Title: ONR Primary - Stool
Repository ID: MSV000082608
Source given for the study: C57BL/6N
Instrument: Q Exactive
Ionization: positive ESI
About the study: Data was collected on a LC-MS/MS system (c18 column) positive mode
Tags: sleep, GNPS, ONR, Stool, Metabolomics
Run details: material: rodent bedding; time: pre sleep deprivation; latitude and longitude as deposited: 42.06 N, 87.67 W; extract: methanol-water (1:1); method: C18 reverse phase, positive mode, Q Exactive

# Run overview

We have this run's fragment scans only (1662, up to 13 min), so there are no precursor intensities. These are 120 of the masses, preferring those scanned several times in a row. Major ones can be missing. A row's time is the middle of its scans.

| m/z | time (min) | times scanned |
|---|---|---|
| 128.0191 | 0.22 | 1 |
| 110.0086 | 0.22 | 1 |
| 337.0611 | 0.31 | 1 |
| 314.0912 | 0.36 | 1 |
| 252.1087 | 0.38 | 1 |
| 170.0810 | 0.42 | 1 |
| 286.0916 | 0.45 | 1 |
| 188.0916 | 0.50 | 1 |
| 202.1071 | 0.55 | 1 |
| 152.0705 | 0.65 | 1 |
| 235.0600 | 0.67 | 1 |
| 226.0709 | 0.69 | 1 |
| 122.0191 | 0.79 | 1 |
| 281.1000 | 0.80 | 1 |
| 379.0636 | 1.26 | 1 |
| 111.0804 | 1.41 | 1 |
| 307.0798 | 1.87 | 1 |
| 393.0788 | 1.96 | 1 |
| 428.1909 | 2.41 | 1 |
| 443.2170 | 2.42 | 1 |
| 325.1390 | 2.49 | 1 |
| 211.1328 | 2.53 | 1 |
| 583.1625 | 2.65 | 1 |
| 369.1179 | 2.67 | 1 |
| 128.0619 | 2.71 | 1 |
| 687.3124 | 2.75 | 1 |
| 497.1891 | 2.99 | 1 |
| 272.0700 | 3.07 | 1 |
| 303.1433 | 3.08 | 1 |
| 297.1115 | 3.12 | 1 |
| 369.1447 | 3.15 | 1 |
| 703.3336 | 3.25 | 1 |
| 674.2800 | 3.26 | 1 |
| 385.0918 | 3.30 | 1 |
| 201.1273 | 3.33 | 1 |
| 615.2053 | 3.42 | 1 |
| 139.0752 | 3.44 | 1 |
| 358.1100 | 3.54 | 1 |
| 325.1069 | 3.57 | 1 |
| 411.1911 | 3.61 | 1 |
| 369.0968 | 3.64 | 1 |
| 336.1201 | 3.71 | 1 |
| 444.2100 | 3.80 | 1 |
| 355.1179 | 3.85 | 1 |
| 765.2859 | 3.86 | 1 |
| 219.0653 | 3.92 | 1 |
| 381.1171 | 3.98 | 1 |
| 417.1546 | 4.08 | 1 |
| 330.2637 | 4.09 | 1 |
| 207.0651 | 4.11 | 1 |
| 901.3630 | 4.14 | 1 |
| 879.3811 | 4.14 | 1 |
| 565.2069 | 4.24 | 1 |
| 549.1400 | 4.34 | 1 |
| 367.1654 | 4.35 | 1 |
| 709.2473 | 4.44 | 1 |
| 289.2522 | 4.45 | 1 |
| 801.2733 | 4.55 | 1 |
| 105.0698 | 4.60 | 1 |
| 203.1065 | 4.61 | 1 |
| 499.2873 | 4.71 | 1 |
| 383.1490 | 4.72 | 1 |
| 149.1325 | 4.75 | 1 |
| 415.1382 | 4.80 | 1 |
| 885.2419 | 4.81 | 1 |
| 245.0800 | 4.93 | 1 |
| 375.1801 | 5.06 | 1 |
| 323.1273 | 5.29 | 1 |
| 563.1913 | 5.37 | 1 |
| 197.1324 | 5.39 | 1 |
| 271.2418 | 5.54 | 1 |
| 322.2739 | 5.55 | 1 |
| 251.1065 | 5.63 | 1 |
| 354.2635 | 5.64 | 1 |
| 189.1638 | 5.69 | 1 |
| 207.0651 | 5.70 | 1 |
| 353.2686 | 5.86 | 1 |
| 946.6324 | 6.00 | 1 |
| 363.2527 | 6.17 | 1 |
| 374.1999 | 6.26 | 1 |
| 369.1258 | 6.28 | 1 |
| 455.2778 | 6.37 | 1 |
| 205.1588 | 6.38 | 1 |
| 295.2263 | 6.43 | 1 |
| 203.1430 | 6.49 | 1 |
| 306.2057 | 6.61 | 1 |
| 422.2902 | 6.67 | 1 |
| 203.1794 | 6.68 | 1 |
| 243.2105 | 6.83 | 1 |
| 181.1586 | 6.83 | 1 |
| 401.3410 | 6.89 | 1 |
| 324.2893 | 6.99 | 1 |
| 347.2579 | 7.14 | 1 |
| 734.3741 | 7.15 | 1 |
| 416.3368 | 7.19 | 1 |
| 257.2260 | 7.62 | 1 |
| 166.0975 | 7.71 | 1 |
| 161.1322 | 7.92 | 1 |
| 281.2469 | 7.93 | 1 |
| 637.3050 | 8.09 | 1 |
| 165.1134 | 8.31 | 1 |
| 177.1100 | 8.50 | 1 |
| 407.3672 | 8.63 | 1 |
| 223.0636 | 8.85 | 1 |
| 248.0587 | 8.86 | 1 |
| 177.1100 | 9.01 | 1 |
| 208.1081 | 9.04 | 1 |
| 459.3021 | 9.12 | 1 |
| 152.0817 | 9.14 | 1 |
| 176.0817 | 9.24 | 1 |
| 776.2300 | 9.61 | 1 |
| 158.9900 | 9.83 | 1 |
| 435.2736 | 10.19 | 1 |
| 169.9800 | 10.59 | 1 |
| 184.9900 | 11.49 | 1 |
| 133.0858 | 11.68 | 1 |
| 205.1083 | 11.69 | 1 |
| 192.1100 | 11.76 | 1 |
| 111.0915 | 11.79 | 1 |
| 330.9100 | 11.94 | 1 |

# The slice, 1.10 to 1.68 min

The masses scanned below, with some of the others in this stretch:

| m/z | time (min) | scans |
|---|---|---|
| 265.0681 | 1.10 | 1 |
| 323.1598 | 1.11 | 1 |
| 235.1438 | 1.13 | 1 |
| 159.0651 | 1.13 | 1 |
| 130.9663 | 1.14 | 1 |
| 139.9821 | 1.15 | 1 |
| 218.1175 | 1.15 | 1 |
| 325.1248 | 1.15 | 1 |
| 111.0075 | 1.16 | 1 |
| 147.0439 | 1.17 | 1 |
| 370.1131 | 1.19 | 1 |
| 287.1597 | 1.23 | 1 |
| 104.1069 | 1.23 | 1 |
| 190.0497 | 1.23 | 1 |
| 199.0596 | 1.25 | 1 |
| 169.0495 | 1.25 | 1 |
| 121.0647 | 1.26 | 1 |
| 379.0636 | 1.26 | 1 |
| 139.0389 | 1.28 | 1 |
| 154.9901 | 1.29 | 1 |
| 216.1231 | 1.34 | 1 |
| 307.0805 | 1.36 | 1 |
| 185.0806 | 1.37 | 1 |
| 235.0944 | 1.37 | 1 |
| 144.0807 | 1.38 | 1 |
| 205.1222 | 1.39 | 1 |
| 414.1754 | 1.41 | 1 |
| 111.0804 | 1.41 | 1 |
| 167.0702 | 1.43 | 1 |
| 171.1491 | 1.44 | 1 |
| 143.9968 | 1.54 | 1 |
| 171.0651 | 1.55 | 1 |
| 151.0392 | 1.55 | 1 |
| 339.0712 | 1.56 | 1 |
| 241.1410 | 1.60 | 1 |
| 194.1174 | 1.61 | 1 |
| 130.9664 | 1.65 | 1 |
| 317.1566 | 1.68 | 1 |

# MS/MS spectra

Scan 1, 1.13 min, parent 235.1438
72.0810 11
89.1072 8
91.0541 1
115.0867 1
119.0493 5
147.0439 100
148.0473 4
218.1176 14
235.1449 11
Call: [M+H]+ of C13H18N2O2. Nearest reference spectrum Coumaroyl putrescin, N(CCCCN)C(=O)C=Cc1ccc(O)cc1; the fit is partial, so an isomer is as likely.
Assigned peaks:
235.1449 C13H19N2O2+ precursor
218.1176 C13H16NO2+ loss of NH3
147.0439 C9H7O2+ loss of C4H12N2
119.0493 C8H7O+ loss of C5H12N2O
91.0541 C7H7+ loss of C6H12N2O2
89.1072 C4H13N2+ loss of C9H6O2

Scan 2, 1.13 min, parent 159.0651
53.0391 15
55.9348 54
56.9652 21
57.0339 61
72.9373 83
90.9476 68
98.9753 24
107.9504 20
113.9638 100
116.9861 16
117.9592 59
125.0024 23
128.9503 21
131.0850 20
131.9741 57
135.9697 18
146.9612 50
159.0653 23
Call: Ion formula probably C7H11O4+. The call may need more than this one scan. Some main peaks are unassigned, so the spectrum may be mixed.

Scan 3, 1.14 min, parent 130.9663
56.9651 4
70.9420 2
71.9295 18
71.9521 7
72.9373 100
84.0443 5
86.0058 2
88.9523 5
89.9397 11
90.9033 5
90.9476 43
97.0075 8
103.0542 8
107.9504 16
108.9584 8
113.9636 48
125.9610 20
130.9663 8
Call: Reads as inorganic or metal-containing ion.

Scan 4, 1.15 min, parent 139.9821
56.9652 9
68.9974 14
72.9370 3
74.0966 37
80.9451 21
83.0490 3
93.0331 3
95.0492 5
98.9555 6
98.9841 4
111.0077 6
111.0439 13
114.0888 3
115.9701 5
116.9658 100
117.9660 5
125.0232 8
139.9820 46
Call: Reads as inorganic or metal-containing ion. A better scan would help confirm this.

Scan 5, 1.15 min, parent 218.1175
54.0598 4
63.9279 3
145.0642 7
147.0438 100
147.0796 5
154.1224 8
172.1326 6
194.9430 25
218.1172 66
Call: Comes out with scan 1, and the two masses fit one molecule, C13H18N2O2, as [M+H]+ there and [M+H-NH3]+ here. So this ion is probably C13H16NO2+.
Assigned peaks:
218.1172 C13H16NO2+ precursor
147.0796 C10H11O+ loss of C3H5NO
147.0438 C9H7O2+ loss of C4H9N
145.0642 C10H9O+ loss of C3H7NO

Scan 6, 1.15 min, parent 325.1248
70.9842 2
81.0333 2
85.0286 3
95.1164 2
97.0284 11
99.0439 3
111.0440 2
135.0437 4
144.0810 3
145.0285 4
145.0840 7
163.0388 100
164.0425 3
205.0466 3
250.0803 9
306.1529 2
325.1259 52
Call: Ion formula probably C14H22NaO7+.
Assigned peaks:
325.1259 C14H22NaO7+ precursor
163.0388 C9H7O3+
97.0284 C5H5O2+

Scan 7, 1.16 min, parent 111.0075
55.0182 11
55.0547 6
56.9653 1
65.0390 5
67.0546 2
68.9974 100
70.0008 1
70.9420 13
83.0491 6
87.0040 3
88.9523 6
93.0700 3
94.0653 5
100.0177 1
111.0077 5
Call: Composition C5H3O3+; not identified further. May be an in-source fragment.
Assigned peaks:
111.0077 C5H3O3+ precursor
68.9974 C3HO2+ loss of C2H2O
55.0182 C3H3O+ loss of C2O2

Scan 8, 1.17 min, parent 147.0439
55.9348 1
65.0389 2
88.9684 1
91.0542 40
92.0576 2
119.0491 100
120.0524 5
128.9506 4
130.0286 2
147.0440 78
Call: Composition C9H7O2+; not identified further. May be an in-source fragment.
Assigned peaks:
147.0440 C9H7O2+ precursor
119.0491 C8H7O+ loss of CO
91.0542 C7H7+ loss of C2O2

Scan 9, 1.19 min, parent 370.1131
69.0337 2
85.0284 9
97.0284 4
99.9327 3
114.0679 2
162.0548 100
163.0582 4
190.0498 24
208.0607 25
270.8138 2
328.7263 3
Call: Composition C16H20NO9+; not identified further.
Assigned peaks:
208.0607 C10H10NO4+ loss of C6H10O5
190.0498 C10H8NO3+ loss of C6H12O6
162.0548 C9H8NO2+
85.0284 C4H5O2+

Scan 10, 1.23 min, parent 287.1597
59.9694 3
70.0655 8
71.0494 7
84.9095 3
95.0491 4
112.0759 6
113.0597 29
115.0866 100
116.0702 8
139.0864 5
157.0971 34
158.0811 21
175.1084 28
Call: C13H23N2O5+; most likely C13H22N2O5 as [M+H]+. No structure assigned.
Assigned peaks:
175.1084 C7H15N2O3+ loss of C6H8O2
158.0811 C7H12NO3+ loss of C6H11NO2
157.0971 C7H13N2O2+ loss of C6H10O3
139.0864 C7H11N2O+ loss of C6H12O4
116.0702 C5H10NO2+ loss of C8H13NO3
115.0866 C5H11N2O+ loss of C8H12O4
113.0597 C6H9O2+ loss of C7H14N2O3
112.0759 C6H10NO+ loss of C7H13NO4
95.0491 C6H7O+ loss of C7H16N2O4
71.0494 C4H7O+
70.0655 C4H8N+
Chance of each structure for C13H22N2O5 [M+H]+:
CC(=O)NC(CCCNC(=O)C=C(C)CCO)C(=O)O (in silico) 0.16
CC(=O)CCCC(=O)NCCCC(NC(C)=O)C(=O)O (in silico) 0.03
something else 0.81

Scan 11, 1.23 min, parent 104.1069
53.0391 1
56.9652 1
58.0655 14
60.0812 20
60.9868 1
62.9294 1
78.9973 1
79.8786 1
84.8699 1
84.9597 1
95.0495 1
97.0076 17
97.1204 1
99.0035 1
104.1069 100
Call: [M]+ of C5H14NO; a weak lead is Choline, C[N+](C)(C)CCO or something close to it.
Assigned peaks:
104.1069 C5H14NO+ precursor
60.0812 C3H10N+ loss of C2H4O
58.0655 C3H8N+ loss of C2H6O
Chance of each structure for C5H14NO [M]+:
Choline, C[N+](C)(C)CCO 0.46
something else 0.54

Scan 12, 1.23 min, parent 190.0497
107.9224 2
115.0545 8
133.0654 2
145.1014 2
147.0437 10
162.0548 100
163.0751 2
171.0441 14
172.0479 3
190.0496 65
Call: Composition C10H8NO3+; not identified further. May be an in-source fragment.
Assigned peaks:
190.0496 C10H8NO3+ precursor
162.0548 C9H8NO2+ loss of CO
147.0437 C9H7O2+ loss of HNCO
115.0545 C9H7+ loss of CHNO3

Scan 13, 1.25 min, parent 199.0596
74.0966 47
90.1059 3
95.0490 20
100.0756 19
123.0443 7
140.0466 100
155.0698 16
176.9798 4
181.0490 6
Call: Tentatively Syringic acid, COc1cc(C(=O)O)cc(OC)c1O (C9H10O5, [M+H]+). Likely class: Benzene and substituted derivatives.
Assigned peaks:
181.0490 C9H9O4+ loss of H2O
155.0698 C8H11O3+ loss of CO2
140.0466 C7H8O3+•
123.0443 C7H7O2+ loss of C2H4O3
95.0490 C6H7O+ loss of C3H4O4
Chance of each structure for C9H10O5 [M+H]+:
Syringic acid, COc1cc(C(=O)O)cc(OC)c1O 0.58
3-Hydroxy-4,5-dimethoxybenzoic acid, COc1cc(C(=O)O)cc(O)c1OC 0.05
something else 0.37

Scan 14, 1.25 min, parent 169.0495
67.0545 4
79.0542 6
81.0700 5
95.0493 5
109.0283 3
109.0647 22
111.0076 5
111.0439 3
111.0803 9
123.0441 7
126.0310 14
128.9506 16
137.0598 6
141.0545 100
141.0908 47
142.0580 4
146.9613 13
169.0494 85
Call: C8H9O4+; most likely C8H8O4 as [M+H]+. No structure assigned.
Assigned peaks:
169.0494 C8H9O4+ precursor
141.0545 C7H9O3+ loss of CO
126.0310 C6H6O3+•
123.0441 C7H7O2+ loss of CH2O2
111.0076 C5H3O3+ loss of C3H6O
95.0493 C6H7O+ loss of C2H2O3
81.0700 C6H9+ loss of C2O4
79.0542 C6H7+ loss of C2H2O4
67.0545 C5H7+ loss of C3H2O4
Chance of each structure for C8H8O4 [M+H]+:
2,6-Dimethoxyquinone, COC1=CC(=O)C=C(OC)C1=O 0.13
3-methoxy-6-methylcyclohex-5-ene-1,2,4-trione, COC1C(=O)C=C(C)C(=O)C1=O 0.11
(2,5-dihydroxy-4-methylphenyl) formate, Cc1cc(O)c(OC=O)cc1O 0.10
something else 0.66

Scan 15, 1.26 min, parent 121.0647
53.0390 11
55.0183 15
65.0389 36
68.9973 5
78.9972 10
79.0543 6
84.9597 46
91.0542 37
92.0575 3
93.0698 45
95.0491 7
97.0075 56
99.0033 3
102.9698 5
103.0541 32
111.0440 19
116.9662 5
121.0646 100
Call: Composition C8H9O+; not identified further.
Assigned peaks:
121.0646 C8H9O+ precursor
103.0541 C8H7+ loss of H2O
95.0491 C6H7O+ loss of C2H2
93.0698 C7H9+ loss of CO
91.0542 C7H7+ loss of CH2O
79.0543 C6H7+ loss of C2H2O
65.0389 C5H5+ loss of C3H4O
55.0183 C3H3O+ loss of C5H6
53.0390 C4H5+ loss of C4H4O

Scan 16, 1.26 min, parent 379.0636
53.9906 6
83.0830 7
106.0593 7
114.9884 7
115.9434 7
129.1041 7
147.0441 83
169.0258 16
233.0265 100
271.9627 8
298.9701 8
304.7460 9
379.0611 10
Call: Candidate ion formulas, none certain: C15H16NaO10+, score 0.16. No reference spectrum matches.

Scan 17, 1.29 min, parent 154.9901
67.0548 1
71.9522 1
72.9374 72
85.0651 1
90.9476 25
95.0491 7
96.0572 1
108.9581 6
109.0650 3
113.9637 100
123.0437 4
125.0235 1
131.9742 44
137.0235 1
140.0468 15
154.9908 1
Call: Reads as inorganic or metal-containing ion.

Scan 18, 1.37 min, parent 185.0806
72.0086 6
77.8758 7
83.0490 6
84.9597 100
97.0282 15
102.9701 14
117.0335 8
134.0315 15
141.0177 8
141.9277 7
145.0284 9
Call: Composition C9H13O4+; not identified further. A better scan would help confirm this.

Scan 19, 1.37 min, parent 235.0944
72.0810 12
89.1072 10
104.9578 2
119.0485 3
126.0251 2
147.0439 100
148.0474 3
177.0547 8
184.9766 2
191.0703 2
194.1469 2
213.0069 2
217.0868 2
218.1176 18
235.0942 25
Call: By mass alone: 89.1072 C4H13N2+, 72.0810 C4H10N+. No confident formula. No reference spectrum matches.

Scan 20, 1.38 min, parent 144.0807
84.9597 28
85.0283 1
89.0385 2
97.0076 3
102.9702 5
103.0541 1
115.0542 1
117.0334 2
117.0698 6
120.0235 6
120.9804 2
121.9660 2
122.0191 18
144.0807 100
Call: Composition C10H10N+; not identified further. Another ion of the same compound would help confirm this.

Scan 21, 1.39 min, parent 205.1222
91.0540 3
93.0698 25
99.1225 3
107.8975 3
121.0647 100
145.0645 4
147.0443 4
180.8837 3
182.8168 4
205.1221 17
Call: Composition C13H17O2+; not identified further.
Assigned peaks:
205.1221 C13H17O2+ precursor
121.0647 C8H9O+ loss of C5H8O
93.0698 C7H9+ loss of C6H8O2

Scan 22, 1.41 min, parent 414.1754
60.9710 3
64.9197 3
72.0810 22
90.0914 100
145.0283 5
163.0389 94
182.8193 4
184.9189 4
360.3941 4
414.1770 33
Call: C19H28NO9+; most likely C19H27NO9 as [M+H]+. No structure assigned.
Assigned peaks:
414.1770 C19H28NO9+ precursor
163.0389 C9H7O3+
145.0283 C9H5O2+
90.0914 C4H12NO+
72.0810 C4H10N+

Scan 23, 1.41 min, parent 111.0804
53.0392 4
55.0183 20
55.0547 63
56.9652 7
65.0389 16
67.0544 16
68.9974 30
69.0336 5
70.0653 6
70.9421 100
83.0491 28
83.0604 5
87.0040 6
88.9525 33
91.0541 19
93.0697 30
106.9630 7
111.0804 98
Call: Ion formula probably C7H11O+.

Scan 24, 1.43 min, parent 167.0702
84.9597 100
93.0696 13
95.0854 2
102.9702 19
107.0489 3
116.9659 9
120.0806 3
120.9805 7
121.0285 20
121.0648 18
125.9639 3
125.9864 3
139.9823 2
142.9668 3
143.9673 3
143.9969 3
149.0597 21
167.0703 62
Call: C9H11O3+; most likely C9H10O3 as [M+H]+. No structure assigned.

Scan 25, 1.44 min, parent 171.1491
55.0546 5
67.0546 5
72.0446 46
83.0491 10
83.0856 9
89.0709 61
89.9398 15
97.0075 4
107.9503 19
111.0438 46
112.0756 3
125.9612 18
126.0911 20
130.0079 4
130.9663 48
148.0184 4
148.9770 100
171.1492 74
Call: Ion formula probably C9H19N2O+. Some main peaks are unassigned, so the spectrum may be mixed.

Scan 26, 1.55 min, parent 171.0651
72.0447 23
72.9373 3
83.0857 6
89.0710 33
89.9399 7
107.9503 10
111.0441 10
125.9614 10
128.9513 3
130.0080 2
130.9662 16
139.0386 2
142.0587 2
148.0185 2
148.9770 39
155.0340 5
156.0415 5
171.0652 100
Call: Ion formula probably C8H11O4+.

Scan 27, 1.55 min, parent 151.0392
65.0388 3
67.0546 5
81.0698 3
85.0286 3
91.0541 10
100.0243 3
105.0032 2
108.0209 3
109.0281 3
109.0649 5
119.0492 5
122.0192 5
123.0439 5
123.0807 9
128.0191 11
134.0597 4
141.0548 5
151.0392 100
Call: Ion formula probably C8H7O3+.

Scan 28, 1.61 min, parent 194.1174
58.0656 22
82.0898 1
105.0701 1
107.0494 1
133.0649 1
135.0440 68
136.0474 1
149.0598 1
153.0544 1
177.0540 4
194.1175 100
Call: [M]+ of C11H16NO2; a weak lead is (4-carboxyphenyl)methyl-trimethylazanium, C[N+](C)(C)Cc1ccc(C(=O)O)cc1 or something close to it.
Assigned peaks:
194.1175 C11H16NO2+ precursor
135.0440 C8H7O2+ loss of C3H9N
58.0656 C3H8N+ loss of C8H8O2
Chance of each structure for C11H16NO2 [M]+:
(4-carboxyphenyl)methyl-trimethylazanium, C[N+](C)(C)Cc1ccc(C(=O)O)cc1 0.50
(3-carboxyphenyl)methyl-trimethylazanium, C[N+](C)(C)Cc1cccc(C(=O)O)c1 0.06
something else 0.44

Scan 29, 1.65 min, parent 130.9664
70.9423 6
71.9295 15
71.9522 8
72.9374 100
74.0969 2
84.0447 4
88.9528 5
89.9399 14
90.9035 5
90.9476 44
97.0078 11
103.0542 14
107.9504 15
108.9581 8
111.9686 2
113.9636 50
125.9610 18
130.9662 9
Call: Reads as inorganic or metal-containing ion.

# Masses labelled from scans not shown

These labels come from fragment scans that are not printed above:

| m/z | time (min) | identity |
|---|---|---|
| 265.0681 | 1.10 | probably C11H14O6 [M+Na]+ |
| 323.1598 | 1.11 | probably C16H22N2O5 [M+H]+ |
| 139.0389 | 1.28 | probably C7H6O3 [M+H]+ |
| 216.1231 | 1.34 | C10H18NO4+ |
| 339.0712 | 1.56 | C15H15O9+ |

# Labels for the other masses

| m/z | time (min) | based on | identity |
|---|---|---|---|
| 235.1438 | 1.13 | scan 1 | tentatively Coumaroyl putrescin or an isomer, C13H18N2O2 [M+H]+ |
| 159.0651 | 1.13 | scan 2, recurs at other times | tentatively C7H11O4+ (the spectrum may be mixed) (perhaps background, or a peak's tail) |
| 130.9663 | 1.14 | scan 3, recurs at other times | probably an inorganic or metal-containing ion (perhaps background, or a peak's tail) |
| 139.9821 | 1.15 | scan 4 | probably an inorganic or metal-containing ion |
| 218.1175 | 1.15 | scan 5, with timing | probably [M+H-NH3]+ of the molecule that gives 235.1438 (tentatively Coumaroyl putrescin or an isomer) |
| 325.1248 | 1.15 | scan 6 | tentatively C14H22NaO7+ |
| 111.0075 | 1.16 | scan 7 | probably C5H3O3+ |
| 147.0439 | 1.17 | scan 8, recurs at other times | C9H7O2+ (perhaps background, or a peak's tail) |
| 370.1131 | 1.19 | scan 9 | C16H20NO9+ |
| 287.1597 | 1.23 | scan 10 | probably C13H22N2O5 [M+H]+ |
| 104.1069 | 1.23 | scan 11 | tentatively Choline or an isomer, C5H14NO [M]+ |
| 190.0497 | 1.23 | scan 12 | C10H8NO3+ |
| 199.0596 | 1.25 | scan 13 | tentatively Syringic acid, C9H10O5 [M+H]+ |
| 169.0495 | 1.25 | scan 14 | probably C8H8O4 [M+H]+ |
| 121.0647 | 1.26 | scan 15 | C8H9O+ |
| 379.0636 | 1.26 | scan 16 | unassigned |
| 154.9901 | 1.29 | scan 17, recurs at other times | probably an inorganic or metal-containing ion (perhaps background, or a peak's tail) |
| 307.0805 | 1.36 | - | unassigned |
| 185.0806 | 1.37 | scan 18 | probably C9H13O4+ |
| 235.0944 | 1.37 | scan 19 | unassigned |
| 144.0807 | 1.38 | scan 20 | probably C10H10N+ |
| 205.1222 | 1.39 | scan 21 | C13H17O2+ |
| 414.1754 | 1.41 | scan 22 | probably C19H27NO9 [M+H]+ |
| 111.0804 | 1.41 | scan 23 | tentatively C7H11O+ |
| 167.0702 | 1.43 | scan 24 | probably C9H10O3 [M+H]+ |
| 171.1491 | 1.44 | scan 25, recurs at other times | tentatively C9H19N2O+ (the spectrum may be mixed) (perhaps background, or a peak's tail) |
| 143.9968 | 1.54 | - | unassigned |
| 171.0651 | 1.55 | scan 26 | tentatively C8H11O4+ |
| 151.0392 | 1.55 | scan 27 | tentatively C8H7O3+ |
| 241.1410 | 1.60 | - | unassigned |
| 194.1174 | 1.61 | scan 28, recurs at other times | tentatively (4-carboxyphenyl)methyl-trimethylazanium or an isomer, C11H16NO2 [M]+, usually a lab contaminant (perhaps background, or a peak's tail) |
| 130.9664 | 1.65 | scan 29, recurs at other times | probably an inorganic or metal-containing ion (perhaps background, or a peak's tail) |
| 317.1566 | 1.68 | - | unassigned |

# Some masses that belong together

- At 1.13 min, 2 masses probably come from one molecule, tentatively Coumaroyl putrescin or an isomer (C13H18N2O2): 235.1438 [M+H]+ and 218.1175 [M+H-NH3]+.